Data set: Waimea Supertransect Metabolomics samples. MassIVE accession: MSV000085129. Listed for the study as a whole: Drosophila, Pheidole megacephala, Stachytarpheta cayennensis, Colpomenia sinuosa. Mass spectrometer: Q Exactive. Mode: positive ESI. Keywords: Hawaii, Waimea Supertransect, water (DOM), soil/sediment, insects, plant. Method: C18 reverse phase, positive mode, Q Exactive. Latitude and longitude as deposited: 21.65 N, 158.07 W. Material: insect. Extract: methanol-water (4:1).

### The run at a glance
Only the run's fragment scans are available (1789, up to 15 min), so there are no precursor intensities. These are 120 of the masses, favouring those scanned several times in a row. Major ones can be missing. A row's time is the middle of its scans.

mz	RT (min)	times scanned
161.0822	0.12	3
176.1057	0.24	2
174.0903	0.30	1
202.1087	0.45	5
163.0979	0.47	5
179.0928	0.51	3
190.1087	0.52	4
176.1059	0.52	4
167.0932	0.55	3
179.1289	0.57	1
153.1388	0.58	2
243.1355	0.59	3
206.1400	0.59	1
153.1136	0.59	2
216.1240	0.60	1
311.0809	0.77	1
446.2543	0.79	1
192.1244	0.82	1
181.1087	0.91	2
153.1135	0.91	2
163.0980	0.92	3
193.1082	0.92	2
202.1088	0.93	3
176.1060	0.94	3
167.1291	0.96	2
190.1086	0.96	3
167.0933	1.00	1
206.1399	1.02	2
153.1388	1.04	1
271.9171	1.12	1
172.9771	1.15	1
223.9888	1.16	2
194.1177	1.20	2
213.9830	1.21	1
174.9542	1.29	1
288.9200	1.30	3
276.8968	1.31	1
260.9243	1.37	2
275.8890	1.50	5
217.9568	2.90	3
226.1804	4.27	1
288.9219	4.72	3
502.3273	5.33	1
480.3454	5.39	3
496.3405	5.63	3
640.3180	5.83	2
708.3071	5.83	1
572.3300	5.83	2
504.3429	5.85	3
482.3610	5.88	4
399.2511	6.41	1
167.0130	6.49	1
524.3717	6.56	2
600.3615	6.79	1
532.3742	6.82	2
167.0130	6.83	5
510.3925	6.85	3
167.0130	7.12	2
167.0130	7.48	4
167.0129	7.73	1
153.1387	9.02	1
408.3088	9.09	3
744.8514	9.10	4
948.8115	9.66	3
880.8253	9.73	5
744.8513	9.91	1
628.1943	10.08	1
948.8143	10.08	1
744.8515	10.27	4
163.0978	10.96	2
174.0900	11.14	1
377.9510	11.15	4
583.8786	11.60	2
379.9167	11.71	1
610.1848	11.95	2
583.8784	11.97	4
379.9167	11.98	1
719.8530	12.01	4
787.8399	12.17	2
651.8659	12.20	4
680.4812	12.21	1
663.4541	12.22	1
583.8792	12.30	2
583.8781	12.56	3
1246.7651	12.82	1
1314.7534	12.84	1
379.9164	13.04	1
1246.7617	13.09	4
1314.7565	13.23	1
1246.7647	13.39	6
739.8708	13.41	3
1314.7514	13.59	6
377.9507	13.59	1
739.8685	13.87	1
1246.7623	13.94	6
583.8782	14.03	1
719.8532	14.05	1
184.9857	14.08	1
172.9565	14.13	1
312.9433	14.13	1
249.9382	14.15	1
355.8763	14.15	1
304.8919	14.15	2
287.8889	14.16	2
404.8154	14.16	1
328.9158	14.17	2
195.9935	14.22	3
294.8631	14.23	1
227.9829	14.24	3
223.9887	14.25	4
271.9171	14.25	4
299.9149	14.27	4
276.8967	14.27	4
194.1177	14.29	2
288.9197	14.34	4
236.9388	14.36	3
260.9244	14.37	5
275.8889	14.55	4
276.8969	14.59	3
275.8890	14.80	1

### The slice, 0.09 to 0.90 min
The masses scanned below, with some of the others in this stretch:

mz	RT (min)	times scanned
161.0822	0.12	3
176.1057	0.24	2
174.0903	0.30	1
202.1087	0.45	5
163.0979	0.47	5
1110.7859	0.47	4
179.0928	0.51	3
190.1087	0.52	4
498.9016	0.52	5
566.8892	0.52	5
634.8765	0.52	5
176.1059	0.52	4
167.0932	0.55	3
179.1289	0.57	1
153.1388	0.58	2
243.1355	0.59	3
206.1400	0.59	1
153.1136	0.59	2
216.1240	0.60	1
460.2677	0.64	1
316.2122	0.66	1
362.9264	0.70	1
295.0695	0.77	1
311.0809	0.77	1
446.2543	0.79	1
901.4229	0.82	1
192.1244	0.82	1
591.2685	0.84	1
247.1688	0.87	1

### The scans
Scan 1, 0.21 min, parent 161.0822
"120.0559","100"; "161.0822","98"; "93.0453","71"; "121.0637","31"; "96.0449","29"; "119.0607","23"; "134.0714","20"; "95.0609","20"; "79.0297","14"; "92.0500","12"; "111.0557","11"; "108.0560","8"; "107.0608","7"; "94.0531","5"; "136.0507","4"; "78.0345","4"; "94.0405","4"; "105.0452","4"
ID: Ion formula C8H9N4+; adduct and structure open.
Peaks:
  161.0822 C8H9N4+ precursor
  134.0714 C7H8N3+
  121.0637 C6H7N3+•
  120.0559 C6H6N3+
  119.0607 C7H7N2+
  108.0560 C5H6N3+
  107.0608 C6H7N2+
  105.0452 C6H5N2+
  95.0609 C5H7N2+
  94.0405 C4H4N3+
  93.0453 C5H5N2+
  92.0500 C6H6N+
  79.0297 C4H3N2+
  78.0345 C5H4N+

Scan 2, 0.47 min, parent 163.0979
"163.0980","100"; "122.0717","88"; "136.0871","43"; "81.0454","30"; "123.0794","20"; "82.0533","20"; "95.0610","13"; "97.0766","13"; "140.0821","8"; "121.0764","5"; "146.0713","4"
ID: Ion formula C8H11N4+; adduct and structure open.
Peaks:
  163.0980 C8H11N4+ precursor
  146.0713 C8H8N3+
  136.0871 C7H10N3+
  123.0794 C6H9N3+•
  122.0717 C6H8N3+
  121.0764 C7H9N2+
  97.0766 C5H9N2+
  95.0610 C5H7N2+
  81.0454 C4H5N2+

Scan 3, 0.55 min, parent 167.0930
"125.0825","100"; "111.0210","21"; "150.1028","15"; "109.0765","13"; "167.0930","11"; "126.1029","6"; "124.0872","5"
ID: C7H11N4O+; most likely C7H10N4O as [M+H]+. No structure assigned. Likely class: Organonitrogen compounds.
Peaks:
  167.0930 C7H11N4O+ precursor
  125.0825 C5H9N4+
  124.0872 C6H10N3+
  109.0765 C6H9N2+
Candidates for C7H10N4O [M+H]+, with the chance of each:
  CC(=O)Nc1nc(C)nc(C)n1 (in silico) 6%
  CC(=O)Nc1nnc(C)c(C)n1 (in silico) 5%
  N-[6-(methylamino)pyrimidin-4-yl]acetamide, CNc1cc(NC(C)=O)ncn1 4%
  none of these 85%

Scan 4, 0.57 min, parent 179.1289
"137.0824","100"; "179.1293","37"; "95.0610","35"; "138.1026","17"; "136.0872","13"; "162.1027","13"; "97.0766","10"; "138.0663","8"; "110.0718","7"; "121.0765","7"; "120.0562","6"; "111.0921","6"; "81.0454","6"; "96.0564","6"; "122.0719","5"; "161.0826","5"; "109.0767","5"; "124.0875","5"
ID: Ion formula C9H15N4+; adduct and structure open.
Peaks:
  179.1293 C9H15N4+ precursor
  162.1027 C9H12N3+
  138.1026 C7H12N3+
  137.0824 C6H9N4+
  136.0872 C7H10N3+
  124.0875 C6H10N3+
  122.0719 C6H8N3+
  121.0765 C7H9N2+
  120.0562 C6H6N3+
  111.0921 C6H11N2+
  110.0718 C5H8N3+
  109.0767 C6H9N2+
  97.0766 C5H9N2+
  96.0564 C4H6N3+
  95.0610 C5H7N2+
  81.0454 C4H5N2+

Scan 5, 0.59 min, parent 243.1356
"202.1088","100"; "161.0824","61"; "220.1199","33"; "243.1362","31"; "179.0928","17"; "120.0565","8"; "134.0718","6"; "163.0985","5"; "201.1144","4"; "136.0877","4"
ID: Ion formula C12H15N6+; adduct and structure open. This ion alone may not settle the call.
Peaks:
  243.1362 C12H15N6+ precursor
  202.1088 C10H12N5+
  201.1144 C11H13N4+
  163.0985 C8H11N4+
  161.0824 C8H9N4+
  136.0877 C7H10N3+
  134.0718 C7H8N3+
  120.0565 C6H6N3+

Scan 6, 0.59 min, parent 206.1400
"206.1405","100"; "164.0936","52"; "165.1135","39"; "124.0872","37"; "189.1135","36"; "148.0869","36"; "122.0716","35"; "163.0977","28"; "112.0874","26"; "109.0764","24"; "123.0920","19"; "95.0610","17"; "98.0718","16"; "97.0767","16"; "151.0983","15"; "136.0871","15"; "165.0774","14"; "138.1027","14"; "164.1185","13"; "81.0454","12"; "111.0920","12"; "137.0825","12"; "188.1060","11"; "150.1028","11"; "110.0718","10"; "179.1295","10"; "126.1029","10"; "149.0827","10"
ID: Ion formula C10H16N5+; adduct and structure open.
Peaks:
  206.1405 C10H16N5+ precursor
  189.1135 C10H13N4+
  188.1060 C10H12N4+•
  179.1295 C9H15N4+
  165.1135 C8H13N4+
  164.1185 C9H14N3+
  164.0936 C7H10N5+
  163.0977 C8H11N4+
  151.0983 C7H11N4+
  150.1028 C8H12N3+
  149.0827 C7H9N4+
  148.0869 C8H10N3+
  138.1027 C7H12N3+
  137.0825 C6H9N4+
  136.0871 C7H10N3+
  126.1029 C6H12N3+
  124.0872 C6H10N3+
  123.0920 C7H11N2+
  122.0716 C6H8N3+
  112.0874 C5H10N3+
  111.0920 C6H11N2+
  110.0718 C5H8N3+
  109.0764 C6H9N2+
  98.0718 C4H8N3+
  97.0767 C5H9N2+
  95.0610 C5H7N2+
  81.0454 C4H5N2+

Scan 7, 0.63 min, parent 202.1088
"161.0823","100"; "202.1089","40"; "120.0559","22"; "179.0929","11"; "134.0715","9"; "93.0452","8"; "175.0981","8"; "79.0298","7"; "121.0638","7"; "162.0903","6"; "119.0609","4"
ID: Ion formula C10H12N5+; adduct and structure open.
Peaks:
  202.1089 C10H12N5+ precursor
  175.0981 C9H11N4+
  161.0823 C8H9N4+
  134.0715 C7H8N3+
  120.0559 C6H6N3+
  119.0609 C7H7N2+
  93.0452 C5H5N2+
  79.0298 C4H3N2+

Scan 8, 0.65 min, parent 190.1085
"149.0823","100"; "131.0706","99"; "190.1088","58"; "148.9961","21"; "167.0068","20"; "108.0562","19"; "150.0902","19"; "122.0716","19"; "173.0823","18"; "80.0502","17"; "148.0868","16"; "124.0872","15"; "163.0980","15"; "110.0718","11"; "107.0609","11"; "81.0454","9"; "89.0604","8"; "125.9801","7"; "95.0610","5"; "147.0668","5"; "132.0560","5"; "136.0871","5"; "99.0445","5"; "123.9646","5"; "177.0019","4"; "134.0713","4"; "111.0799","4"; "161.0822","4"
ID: Ion formula C9H12N5+; adduct and structure open.
Peaks:
  190.1088 C9H12N5+ precursor
  173.0823 C9H9N4+
  163.0980 C8H11N4+
  161.0822 C8H9N4+
  150.0902 C7H10N4+•
  149.0823 C7H9N4+
  148.0868 C8H10N3+
  147.0668 C7H7N4+
  136.0871 C7H10N3+
  134.0713 C7H8N3+
  132.0560 C7H6N3+
  124.0872 C6H10N3+
  122.0716 C6H8N3+
  110.0718 C5H8N3+
  108.0562 C5H6N3+
  107.0609 C6H7N2+
  95.0610 C5H7N2+
  81.0454 C4H5N2+
  80.0502 C5H6N+

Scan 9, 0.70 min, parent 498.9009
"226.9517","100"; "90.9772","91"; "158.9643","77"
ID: Likely salt cluster ion.

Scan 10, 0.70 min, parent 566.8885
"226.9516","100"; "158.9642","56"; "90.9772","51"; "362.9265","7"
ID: Likely salt cluster ion.

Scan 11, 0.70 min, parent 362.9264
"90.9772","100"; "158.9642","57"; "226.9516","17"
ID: Likely salt cluster ion.

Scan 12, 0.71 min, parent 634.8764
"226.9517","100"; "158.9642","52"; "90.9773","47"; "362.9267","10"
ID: Likely salt cluster ion.

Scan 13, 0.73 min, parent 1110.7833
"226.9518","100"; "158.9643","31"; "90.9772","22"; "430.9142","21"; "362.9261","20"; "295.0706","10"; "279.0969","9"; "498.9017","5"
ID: Likely salt cluster ion.

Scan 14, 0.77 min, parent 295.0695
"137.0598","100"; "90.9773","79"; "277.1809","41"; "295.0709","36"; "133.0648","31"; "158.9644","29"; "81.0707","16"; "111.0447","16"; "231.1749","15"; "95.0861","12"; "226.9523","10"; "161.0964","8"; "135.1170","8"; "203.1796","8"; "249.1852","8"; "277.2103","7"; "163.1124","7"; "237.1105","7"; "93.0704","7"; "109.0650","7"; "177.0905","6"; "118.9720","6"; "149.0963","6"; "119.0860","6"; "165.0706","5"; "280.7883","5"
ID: No formula scored well. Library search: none.

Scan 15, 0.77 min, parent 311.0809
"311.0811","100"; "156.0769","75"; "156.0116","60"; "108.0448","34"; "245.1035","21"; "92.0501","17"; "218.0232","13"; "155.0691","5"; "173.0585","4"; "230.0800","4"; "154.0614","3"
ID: Level 2: Sulfadimethoxine | C12H14N4O4S | [M+H]+ | COc1cc(NS(=O)(=O)c2ccc(N)cc2)nc(OC)n1. Class: Benzenoids / Benzene and substituted derivatives.
Peaks:
  311.0811 C12H15N4O4S+ precursor
  245.1035 C12H13N4O2+
  218.0232 C6H8N3O4S+ (*S(=O)(=O)Nc1cc(OC)nc(OC)n1)
  156.0769 C6H10N3O2+ (*Nc1cc(OC)nc(OC)n1)
  156.0116 C6H6NO2S+ (*S(=O)(=O)c1ccc(N)cc1)
  154.0614 C6H8N3O2+ (*Nc1cc(OC)nc(OC)n1)
  108.0448 C6H6NO+
  92.0501 C6H6N+ (*c1ccc(N)cc1)

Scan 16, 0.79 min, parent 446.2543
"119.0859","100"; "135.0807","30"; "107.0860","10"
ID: C25H36NO6+; most likely C25H32O6 as [M+NH4]+. No structure assigned.
Peaks:
  135.0807 C9H11O+
  119.0859 C9H11+
  107.0860 C8H11+
Candidates for C25H32O6 [M+NH4]+, with the chance of each:
  Cc1ccc(C2OC(C(O)CO)C3OC(c4ccc(C)c(C)c4)OC(C)C3O2)cc1C 13%
  Cc1ccc(C2OC3COC(c4ccc(C(C)C)cc4)OC3C(C(O)CO)O2)cc1C 9%
  Cc1ccc(C2OCC3OC(c4ccc(C(C)C)cc4)OC(C(O)CO)C3O2)cc1C 5%
  none of these 73%

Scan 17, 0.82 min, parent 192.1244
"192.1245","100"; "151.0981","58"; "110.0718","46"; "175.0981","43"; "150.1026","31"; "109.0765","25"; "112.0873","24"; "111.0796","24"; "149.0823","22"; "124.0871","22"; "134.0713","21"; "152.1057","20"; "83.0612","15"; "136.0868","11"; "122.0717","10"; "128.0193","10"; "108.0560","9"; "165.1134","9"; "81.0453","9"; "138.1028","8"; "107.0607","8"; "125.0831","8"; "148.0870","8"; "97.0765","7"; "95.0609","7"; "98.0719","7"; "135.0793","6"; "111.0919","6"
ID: Ion formula C9H14N5+; adduct and structure open.
Peaks:
  192.1245 C9H14N5+ precursor
  175.0981 C9H11N4+
  165.1134 C8H13N4+
  152.1057 C7H12N4+•
  151.0981 C7H11N4+
  150.1026 C8H12N3+
  149.0823 C7H9N4+
  148.0870 C8H10N3+
  138.1028 C7H12N3+
  136.0868 C7H10N3+
  134.0713 C7H8N3+
  125.0831 C5H9N4+
  124.0871 C6H10N3+
  122.0717 C6H8N3+
  112.0873 C5H10N3+
  111.0919 C6H11N2+
  110.0718 C5H8N3+
  109.0765 C6H9N2+
  108.0560 C5H6N3+
  107.0607 C6H7N2+
  98.0719 C4H8N3+
  97.0765 C5H9N2+
  95.0609 C5H7N2+
  83.0612 C4H7N2+
  81.0453 C4H5N2+

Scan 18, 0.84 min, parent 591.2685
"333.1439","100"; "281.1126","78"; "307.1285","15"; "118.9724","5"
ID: Tentative formulas, best first: C31H40N2NaO8+, score 0.20. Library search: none.

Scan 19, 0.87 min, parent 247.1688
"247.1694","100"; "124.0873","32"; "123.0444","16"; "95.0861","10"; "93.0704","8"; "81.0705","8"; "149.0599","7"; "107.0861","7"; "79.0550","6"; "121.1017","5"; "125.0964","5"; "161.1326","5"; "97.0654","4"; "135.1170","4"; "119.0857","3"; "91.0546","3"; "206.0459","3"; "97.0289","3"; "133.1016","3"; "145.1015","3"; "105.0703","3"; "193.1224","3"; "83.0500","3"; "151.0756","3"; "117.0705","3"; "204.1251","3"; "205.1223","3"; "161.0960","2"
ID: Ion formula C16H23O2+; adduct and structure open. A better scan would help confirm this.
Peaks:
  247.1694 C16H23O2+ precursor
  205.1223 C13H17O2+
  193.1224 C12H17O2+
  161.1326 C12H17+
  161.0960 C11H13O+
  151.0756 C9H11O2+
  149.0599 C9H9O2+
  145.1015 C11H13+
  135.1170 C10H15+
  133.1016 C10H13+
  125.0964 C8H13O+
  123.0444 C7H7O2+
  121.1017 C9H13+
  119.0857 C9H11+
  117.0705 C9H9+
  107.0861 C8H11+
  105.0703 C8H9+
  97.0654 C6H9O+
  97.0289 C5H5O2+
  95.0861 C7H11+
  93.0704 C7H9+
  91.0546 C7H7+
  83.0500 C5H7O+
  81.0705 C6H9+
  79.0550 C6H7+

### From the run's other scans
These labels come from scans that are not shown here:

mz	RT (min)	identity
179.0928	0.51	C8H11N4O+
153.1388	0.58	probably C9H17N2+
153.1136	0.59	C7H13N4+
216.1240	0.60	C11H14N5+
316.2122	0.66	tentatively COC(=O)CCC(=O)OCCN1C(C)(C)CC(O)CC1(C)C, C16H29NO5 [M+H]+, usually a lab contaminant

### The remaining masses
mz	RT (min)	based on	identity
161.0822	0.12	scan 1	C8H9N4+
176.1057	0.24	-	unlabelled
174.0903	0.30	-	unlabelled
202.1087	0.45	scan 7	C10H12N5+
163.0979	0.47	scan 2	C8H11N4+
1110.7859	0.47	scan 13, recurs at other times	probably a salt cluster ion (perhaps background, or a peak's tail)
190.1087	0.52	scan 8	C9H12N5+
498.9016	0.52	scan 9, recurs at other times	probably a salt cluster ion (perhaps background, or a peak's tail)
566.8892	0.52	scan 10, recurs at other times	probably a salt cluster ion (perhaps background, or a peak's tail)
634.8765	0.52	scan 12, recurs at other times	probably a salt cluster ion (perhaps background, or a peak's tail)
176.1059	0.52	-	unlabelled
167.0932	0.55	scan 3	probably C7H10N4O [M+H]+
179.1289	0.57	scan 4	C9H15N4+
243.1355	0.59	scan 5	probably C12H15N6+
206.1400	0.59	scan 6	C10H16N5+
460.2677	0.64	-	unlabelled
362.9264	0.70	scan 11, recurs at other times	probably a salt cluster ion (perhaps background, or a peak's tail)
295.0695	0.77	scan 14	unlabelled
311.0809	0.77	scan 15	putatively Sulfadimethoxine, C12H14N4O4S [M+H]+, often an added standard
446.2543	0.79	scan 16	probably C25H32O6 [M+NH4]+
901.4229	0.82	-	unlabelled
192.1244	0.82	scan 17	C9H14N5+
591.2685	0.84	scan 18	unlabelled
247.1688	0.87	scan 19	probably C16H23O2+